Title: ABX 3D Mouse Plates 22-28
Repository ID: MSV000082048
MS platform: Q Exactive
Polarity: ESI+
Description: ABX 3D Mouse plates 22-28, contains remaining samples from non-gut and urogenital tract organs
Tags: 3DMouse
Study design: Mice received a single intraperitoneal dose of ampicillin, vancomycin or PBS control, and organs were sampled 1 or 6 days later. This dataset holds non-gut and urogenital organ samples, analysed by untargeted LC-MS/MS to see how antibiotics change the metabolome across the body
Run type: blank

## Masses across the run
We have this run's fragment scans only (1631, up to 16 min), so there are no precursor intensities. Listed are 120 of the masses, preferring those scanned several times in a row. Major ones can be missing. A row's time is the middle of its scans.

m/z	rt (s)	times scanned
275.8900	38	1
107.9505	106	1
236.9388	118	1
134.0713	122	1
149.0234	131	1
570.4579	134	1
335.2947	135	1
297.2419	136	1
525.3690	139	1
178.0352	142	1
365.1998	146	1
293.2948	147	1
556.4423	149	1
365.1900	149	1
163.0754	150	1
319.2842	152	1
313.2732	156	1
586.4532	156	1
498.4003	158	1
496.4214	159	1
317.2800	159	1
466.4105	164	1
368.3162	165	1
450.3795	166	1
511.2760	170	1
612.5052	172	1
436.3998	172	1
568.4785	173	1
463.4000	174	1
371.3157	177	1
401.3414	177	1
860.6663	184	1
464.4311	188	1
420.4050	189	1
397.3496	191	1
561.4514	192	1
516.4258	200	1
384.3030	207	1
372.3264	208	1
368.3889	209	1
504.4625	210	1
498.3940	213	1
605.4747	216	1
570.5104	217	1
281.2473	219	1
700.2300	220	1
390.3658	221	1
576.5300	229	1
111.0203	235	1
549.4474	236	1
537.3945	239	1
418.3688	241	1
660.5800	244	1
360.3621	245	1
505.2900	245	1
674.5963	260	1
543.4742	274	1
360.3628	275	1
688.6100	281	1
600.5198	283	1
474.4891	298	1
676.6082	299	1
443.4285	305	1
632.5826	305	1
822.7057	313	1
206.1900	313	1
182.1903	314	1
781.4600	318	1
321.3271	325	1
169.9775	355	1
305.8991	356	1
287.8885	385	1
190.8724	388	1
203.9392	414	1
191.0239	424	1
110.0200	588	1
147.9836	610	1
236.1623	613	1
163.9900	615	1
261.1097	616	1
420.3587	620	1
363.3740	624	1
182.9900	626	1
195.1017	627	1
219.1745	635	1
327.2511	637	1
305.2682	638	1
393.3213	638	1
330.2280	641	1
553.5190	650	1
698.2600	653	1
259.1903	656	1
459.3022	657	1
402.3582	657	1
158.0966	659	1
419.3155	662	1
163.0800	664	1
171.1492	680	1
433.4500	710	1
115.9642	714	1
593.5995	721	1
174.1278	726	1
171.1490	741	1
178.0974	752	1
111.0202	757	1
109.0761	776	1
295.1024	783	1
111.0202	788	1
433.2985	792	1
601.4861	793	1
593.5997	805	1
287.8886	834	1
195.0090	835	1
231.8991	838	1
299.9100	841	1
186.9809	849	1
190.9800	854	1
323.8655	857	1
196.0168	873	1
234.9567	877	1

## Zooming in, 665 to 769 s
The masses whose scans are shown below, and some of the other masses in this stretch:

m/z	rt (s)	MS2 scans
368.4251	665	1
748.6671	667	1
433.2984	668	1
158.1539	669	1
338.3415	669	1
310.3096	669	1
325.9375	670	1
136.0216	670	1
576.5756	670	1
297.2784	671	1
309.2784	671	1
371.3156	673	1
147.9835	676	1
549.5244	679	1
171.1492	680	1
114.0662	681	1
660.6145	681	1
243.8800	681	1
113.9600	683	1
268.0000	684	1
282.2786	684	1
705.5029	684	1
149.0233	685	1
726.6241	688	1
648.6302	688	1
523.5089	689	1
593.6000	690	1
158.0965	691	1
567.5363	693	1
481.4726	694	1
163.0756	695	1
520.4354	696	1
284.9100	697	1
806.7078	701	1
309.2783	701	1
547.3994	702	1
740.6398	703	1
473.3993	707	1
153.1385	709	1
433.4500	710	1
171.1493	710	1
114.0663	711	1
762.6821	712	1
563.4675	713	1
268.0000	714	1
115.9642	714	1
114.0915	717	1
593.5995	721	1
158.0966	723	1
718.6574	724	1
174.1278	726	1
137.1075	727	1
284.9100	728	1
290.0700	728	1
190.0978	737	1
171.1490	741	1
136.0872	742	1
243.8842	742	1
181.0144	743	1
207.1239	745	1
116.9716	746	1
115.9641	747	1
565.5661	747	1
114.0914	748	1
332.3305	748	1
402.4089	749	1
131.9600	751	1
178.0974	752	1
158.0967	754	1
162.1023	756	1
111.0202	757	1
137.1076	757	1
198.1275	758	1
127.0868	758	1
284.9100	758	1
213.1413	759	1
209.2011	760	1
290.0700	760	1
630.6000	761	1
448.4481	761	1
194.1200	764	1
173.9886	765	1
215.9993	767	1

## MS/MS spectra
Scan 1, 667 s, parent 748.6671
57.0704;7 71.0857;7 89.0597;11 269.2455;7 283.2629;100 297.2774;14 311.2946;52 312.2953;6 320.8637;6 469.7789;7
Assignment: Low-mass fragments fit 89.0597 C4H9O2+, 71.0857 C5H11+, 57.0704 C4H9+.

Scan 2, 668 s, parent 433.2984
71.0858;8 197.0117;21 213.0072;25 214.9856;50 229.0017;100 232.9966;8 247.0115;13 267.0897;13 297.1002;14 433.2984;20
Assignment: Low-mass fragments fit 71.0858 C5H11+.

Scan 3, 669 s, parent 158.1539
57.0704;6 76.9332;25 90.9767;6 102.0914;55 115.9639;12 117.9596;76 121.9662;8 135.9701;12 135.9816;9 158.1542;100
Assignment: Losses from the precursor: C4H8 to 102.0914. Ion C9H20NO+, likely [M+H]+ of C9H19NO; structure open.

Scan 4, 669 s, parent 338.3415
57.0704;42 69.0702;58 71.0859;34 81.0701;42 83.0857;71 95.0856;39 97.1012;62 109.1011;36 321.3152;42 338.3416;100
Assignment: Losses from the precursor: NH3 to 321.3152. Ion C22H44NO+, likely [M+H]+ of C22H43NO; structure open. Class: Fatty Acyls.

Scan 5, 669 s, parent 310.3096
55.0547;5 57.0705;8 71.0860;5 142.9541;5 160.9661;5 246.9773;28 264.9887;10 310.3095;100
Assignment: The ion is C20H40NO+. Possibly formed in the source.

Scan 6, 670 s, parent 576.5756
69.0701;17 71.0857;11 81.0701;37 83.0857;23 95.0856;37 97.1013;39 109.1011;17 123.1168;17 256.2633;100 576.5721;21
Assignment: Low-mass fragments fit 123.1168 C9H15+, 97.1013 C7H13+, 95.0856 C7H11+, 83.0857 C6H11+, 81.0701 C6H9+.

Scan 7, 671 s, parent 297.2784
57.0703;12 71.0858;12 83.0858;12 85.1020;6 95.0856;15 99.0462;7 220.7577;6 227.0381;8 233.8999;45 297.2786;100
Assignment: Tentative composition C19H37O2+.

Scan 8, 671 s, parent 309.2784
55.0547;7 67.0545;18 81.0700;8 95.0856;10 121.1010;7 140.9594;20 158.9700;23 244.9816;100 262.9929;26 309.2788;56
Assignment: Low-mass fragments fit 121.1010 C9H13+, 95.0856 C7H11+, 81.0700 C6H9+, 67.0545 C5H7+, 55.0547 C4H7+.

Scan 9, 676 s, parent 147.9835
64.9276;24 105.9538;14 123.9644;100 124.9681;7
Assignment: Reads as inorganic or metal-containing ion.

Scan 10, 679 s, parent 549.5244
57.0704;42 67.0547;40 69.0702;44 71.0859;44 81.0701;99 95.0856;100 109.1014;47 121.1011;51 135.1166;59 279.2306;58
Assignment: Low-mass fragments fit 135.1166 C10H15+, 121.1011 C9H13+, 109.1014 C8H13+, 95.0856 C7H11+, 81.0701 C6H9+. Tentative formulas, best first: C36H69O3+ 0.87.

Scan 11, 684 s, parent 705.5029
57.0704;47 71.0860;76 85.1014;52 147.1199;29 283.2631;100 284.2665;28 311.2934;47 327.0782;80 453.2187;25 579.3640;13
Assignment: Low-mass fragments fit 85.1014 C6H13+, 71.0860 C5H11+, 57.0704 C4H9+.

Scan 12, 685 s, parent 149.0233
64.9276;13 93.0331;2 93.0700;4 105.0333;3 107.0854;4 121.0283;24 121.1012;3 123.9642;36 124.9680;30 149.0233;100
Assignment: Losses from the precursor: CO to 121.0283. The ion is C8H5O3+.

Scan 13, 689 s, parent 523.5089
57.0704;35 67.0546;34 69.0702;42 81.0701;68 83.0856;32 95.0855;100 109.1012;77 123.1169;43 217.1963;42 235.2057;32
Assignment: Tentative composition C34H67O3+.
Possible structures for C34H66O3 [M+H]+ (probability):
- 0.07 hexadecyl (Z,12R)-12-hydroxyoctadec-9-enoate, CCCCCCCCCCCCCCCCOC(=O)CCCCCCCC=CCC(O)CCCCCC
- 0.04 CCCCCCCC(C)CCC(C)CCCCCCCCCCCCCC(O)CC1CC(C)CC(=O)O1
- 0.89 none of these

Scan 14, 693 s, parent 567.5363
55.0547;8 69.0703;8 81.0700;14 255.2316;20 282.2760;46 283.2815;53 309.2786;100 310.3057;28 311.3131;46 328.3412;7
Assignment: Tentative composition C36H71O4+. Much of the strong signal is not assigned to this ion.

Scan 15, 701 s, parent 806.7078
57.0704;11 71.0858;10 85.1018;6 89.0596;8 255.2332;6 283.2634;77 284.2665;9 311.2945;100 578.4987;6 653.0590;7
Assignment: Low-mass fragments fit 89.0596 C4H9O2+, 85.1018 C6H13+, 71.0858 C5H11+, 57.0704 C4H9+.

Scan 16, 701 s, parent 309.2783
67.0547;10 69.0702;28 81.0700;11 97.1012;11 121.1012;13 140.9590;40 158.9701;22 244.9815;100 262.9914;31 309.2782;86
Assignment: Low-mass fragments fit 121.1012 C9H13+, 97.1012 C7H13+, 81.0700 C6H9+, 69.0702 C5H9+, 67.0547 C5H7+.

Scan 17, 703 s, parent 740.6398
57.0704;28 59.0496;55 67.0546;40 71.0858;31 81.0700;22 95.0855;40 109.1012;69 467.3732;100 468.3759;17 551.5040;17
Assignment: Tentative composition C44H86NO7+.

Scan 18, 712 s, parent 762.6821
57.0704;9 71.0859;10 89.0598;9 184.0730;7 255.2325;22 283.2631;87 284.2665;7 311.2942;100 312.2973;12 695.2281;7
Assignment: Low-mass fragments fit 89.0598 C4H9O2+, 71.0859 C5H11+, 57.0704 C4H9+.

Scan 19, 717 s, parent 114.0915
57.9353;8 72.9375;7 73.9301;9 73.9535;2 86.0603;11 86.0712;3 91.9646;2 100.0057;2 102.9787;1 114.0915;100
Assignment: Losses from the precursor: C2H4 to 86.0603. Tentative composition C6H12NO+.

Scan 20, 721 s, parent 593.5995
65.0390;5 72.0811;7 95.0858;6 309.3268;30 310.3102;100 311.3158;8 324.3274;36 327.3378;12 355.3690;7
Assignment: [M+H]+ of C38H76N2O2; a weak lead is CCCCCCCCCCCCCCCCCC(=O)NCCNC(=O)CCCCCCCCCCCCCCCCC or something close to it. Class: Fatty Acyls.
Possible structures for C38H76N2O2 [M+H]+ (probability):
- 0.42 CCCCCCCCCCCCCCCCCC(=O)NCCNC(=O)CCCCCCCCCCCCCCCCC
- 0.58 none of these

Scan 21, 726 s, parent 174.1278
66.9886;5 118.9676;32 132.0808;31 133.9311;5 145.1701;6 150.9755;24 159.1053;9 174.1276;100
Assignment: Losses from the precursor: C3H6 to 132.0808. The ion is C12H16N+.

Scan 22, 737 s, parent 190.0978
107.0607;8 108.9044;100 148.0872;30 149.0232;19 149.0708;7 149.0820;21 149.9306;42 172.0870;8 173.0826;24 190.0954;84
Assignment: Losses from the precursor: C2H2O to 148.0872. Low-mass fragments fit 172.0870 C10H10N3+, 107.0607 C6H7N2+.

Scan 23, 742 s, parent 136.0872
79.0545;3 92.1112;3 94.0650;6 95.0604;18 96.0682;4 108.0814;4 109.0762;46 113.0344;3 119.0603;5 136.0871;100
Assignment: The ion is C7H10N3+.

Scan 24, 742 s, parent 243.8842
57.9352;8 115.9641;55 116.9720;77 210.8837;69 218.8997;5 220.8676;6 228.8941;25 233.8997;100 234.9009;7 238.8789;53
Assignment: Reads as inorganic or metal-containing ion.

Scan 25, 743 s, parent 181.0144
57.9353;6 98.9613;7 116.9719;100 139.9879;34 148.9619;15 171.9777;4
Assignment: Reads as inorganic or metal-containing ion.

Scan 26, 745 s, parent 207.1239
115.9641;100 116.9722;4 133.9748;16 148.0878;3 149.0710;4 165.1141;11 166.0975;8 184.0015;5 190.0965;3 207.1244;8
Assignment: Losses from the precursor: C2H2O to 165.1141. The ion is C10H15N4O+. This ion alone may not settle the call. Much of the strong signal is not assigned to this ion.

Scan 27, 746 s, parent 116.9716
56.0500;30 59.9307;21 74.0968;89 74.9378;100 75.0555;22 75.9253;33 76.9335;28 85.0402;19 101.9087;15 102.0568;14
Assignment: Reads as inorganic or metal-containing ion.

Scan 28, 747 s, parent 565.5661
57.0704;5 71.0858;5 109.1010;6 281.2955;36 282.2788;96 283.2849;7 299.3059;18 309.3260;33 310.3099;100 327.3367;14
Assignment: [M+H]+ of C36H72N2O2; a weak lead is N-[2-(hexadecanoylamino)ethyl]octadecanamide, CCCCCCCCCCCCCCCCCC(=O)NCCNC(=O)CCCCCCCCCCCCCCC or something close to it. Class: Fatty Acyls.
Possible structures for C36H72N2O2 [M+H]+ (probability):
- 0.43 N-[2-(hexadecanoylamino)ethyl]octadecanamide, CCCCCCCCCCCCCCCCCC(=O)NCCNC(=O)CCCCCCCCCCCCCCC
- 0.57 none of these

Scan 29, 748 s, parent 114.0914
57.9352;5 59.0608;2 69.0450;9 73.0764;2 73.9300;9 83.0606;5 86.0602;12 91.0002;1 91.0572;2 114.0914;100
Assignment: Losses from the precursor: C2H4 to 86.0602. Ion C6H12NO+, likely [M+H]+ of C6H11NO; structure open.

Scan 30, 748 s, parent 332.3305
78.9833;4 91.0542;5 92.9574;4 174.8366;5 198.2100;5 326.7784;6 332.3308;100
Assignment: Tentative composition C23H42N+.

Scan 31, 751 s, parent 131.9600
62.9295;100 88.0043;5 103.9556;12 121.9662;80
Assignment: Reads as inorganic or metal-containing ion.

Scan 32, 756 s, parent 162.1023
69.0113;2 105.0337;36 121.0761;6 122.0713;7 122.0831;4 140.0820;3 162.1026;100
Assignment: Tentative composition C9H12N3+. This scan alone may not settle the call.

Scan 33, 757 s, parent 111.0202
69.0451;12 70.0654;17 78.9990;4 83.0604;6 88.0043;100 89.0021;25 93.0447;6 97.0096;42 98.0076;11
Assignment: Unknown.

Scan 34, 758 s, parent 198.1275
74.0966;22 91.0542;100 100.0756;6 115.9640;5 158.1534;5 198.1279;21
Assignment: The ion is C14H16N+. Class: Benzene and substituted derivatives.

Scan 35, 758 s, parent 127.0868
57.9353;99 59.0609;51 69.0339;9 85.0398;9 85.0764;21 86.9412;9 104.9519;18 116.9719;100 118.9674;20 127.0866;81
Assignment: Losses from the precursor: C2H2O to 85.0764. Ion C6H11N2O+, likely [M+H]+ of C6H10N2O; structure open.

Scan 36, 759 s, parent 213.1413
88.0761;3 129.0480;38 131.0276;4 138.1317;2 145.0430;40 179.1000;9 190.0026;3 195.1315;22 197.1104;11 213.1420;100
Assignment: Losses from the precursor: H2O to 195.1315.

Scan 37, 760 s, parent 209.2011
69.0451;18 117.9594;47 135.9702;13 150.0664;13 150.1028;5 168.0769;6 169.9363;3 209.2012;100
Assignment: Low-mass fragments fit 69.0451 C3H5N2+.

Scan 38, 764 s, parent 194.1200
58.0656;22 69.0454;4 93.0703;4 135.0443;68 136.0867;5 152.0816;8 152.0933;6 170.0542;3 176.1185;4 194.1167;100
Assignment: Low-mass fragments fit 93.0703 C7H9+, 58.0656 C3H8N+.

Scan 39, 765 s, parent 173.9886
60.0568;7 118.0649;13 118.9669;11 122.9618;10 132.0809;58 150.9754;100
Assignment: No annotation.

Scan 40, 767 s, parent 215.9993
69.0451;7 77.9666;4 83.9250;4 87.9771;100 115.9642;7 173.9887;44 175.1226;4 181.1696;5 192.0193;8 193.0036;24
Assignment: Losses from the precursor: C2H2O to 173.9887.

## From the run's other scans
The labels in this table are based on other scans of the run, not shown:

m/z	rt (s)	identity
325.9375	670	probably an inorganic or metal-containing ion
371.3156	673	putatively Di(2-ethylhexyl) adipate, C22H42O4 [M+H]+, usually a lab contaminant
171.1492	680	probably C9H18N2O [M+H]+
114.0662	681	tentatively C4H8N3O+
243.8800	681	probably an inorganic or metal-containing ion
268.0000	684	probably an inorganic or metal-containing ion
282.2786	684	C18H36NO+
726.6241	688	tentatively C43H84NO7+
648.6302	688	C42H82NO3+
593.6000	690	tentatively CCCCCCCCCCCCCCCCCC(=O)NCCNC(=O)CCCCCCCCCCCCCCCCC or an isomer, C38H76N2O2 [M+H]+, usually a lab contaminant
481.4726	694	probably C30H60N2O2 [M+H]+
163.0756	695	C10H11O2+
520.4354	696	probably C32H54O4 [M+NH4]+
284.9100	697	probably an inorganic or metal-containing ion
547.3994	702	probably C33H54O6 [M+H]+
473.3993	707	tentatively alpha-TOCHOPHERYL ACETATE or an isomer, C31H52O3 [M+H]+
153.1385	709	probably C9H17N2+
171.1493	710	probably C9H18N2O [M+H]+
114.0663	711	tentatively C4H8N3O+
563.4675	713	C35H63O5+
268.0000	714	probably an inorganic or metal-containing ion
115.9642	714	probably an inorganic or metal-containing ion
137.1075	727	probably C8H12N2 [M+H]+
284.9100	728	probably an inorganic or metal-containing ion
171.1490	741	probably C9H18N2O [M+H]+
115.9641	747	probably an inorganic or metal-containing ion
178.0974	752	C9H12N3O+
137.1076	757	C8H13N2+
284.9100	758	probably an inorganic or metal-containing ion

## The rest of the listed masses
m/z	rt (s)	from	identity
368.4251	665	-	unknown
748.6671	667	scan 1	unknown
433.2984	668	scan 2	unknown
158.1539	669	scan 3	probably C9H19NO [M+H]+
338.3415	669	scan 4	probably C22H43NO [M+H]+
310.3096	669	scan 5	probably C20H40NO+
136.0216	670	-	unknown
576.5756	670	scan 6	unknown
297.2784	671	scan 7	tentatively C19H37O2+
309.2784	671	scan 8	unknown
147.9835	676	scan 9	probably an inorganic or metal-containing ion
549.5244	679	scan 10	unknown
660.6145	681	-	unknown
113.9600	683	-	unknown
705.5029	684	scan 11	unknown
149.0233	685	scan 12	probably C8H5O3+
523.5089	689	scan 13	tentatively C34H67O3+
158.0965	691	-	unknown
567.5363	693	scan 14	tentatively C36H71O4+ (the spectrum may be mixed)
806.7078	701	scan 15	unknown
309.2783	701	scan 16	unknown
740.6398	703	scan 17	tentatively C44H86NO7+
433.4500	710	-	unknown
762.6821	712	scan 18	unknown
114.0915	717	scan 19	tentatively C6H12NO+
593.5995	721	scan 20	tentatively CCCCCCCCCCCCCCCCCC(=O)NCCNC(=O)CCCCCCCCCCCCCCCCC or an isomer, C38H76N2O2 [M+H]+, usually a lab contaminant
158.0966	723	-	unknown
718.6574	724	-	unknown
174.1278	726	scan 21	probably C12H16N+
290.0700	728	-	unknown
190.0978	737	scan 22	unknown
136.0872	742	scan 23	C7H10N3+
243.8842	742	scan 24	probably an inorganic or metal-containing ion
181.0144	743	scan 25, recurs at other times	probably an inorganic or metal-containing ion (perhaps background, or a peak's tail)
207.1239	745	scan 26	probably C10H15N4O+ (the spectrum may be mixed)
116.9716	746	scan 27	probably an inorganic or metal-containing ion
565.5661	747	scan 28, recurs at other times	tentatively N-[2-(hexadecanoylamino)ethyl]octadecanamide or an isomer, C36H72N2O2 [M+H]+, usually a lab contaminant (perhaps background, or a peak's tail)
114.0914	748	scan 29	probably C6H11NO [M+H]+
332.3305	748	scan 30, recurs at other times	tentatively C23H42N+ (perhaps background, or a peak's tail)
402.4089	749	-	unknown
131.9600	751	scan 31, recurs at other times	probably an inorganic or metal-containing ion (perhaps background, or a peak's tail)
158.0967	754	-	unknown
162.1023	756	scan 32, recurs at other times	tentatively C9H12N3+ (perhaps background, or a peak's tail)
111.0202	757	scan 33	unknown
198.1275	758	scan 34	C14H16N+
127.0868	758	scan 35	probably C6H10N2O [M+H]+
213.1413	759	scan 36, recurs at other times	unknown (perhaps background, or a peak's tail)
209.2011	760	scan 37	unknown
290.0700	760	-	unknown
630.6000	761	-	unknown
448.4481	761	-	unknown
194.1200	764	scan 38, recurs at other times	unknown (perhaps background, or a peak's tail)
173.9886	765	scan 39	unknown
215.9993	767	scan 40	unknown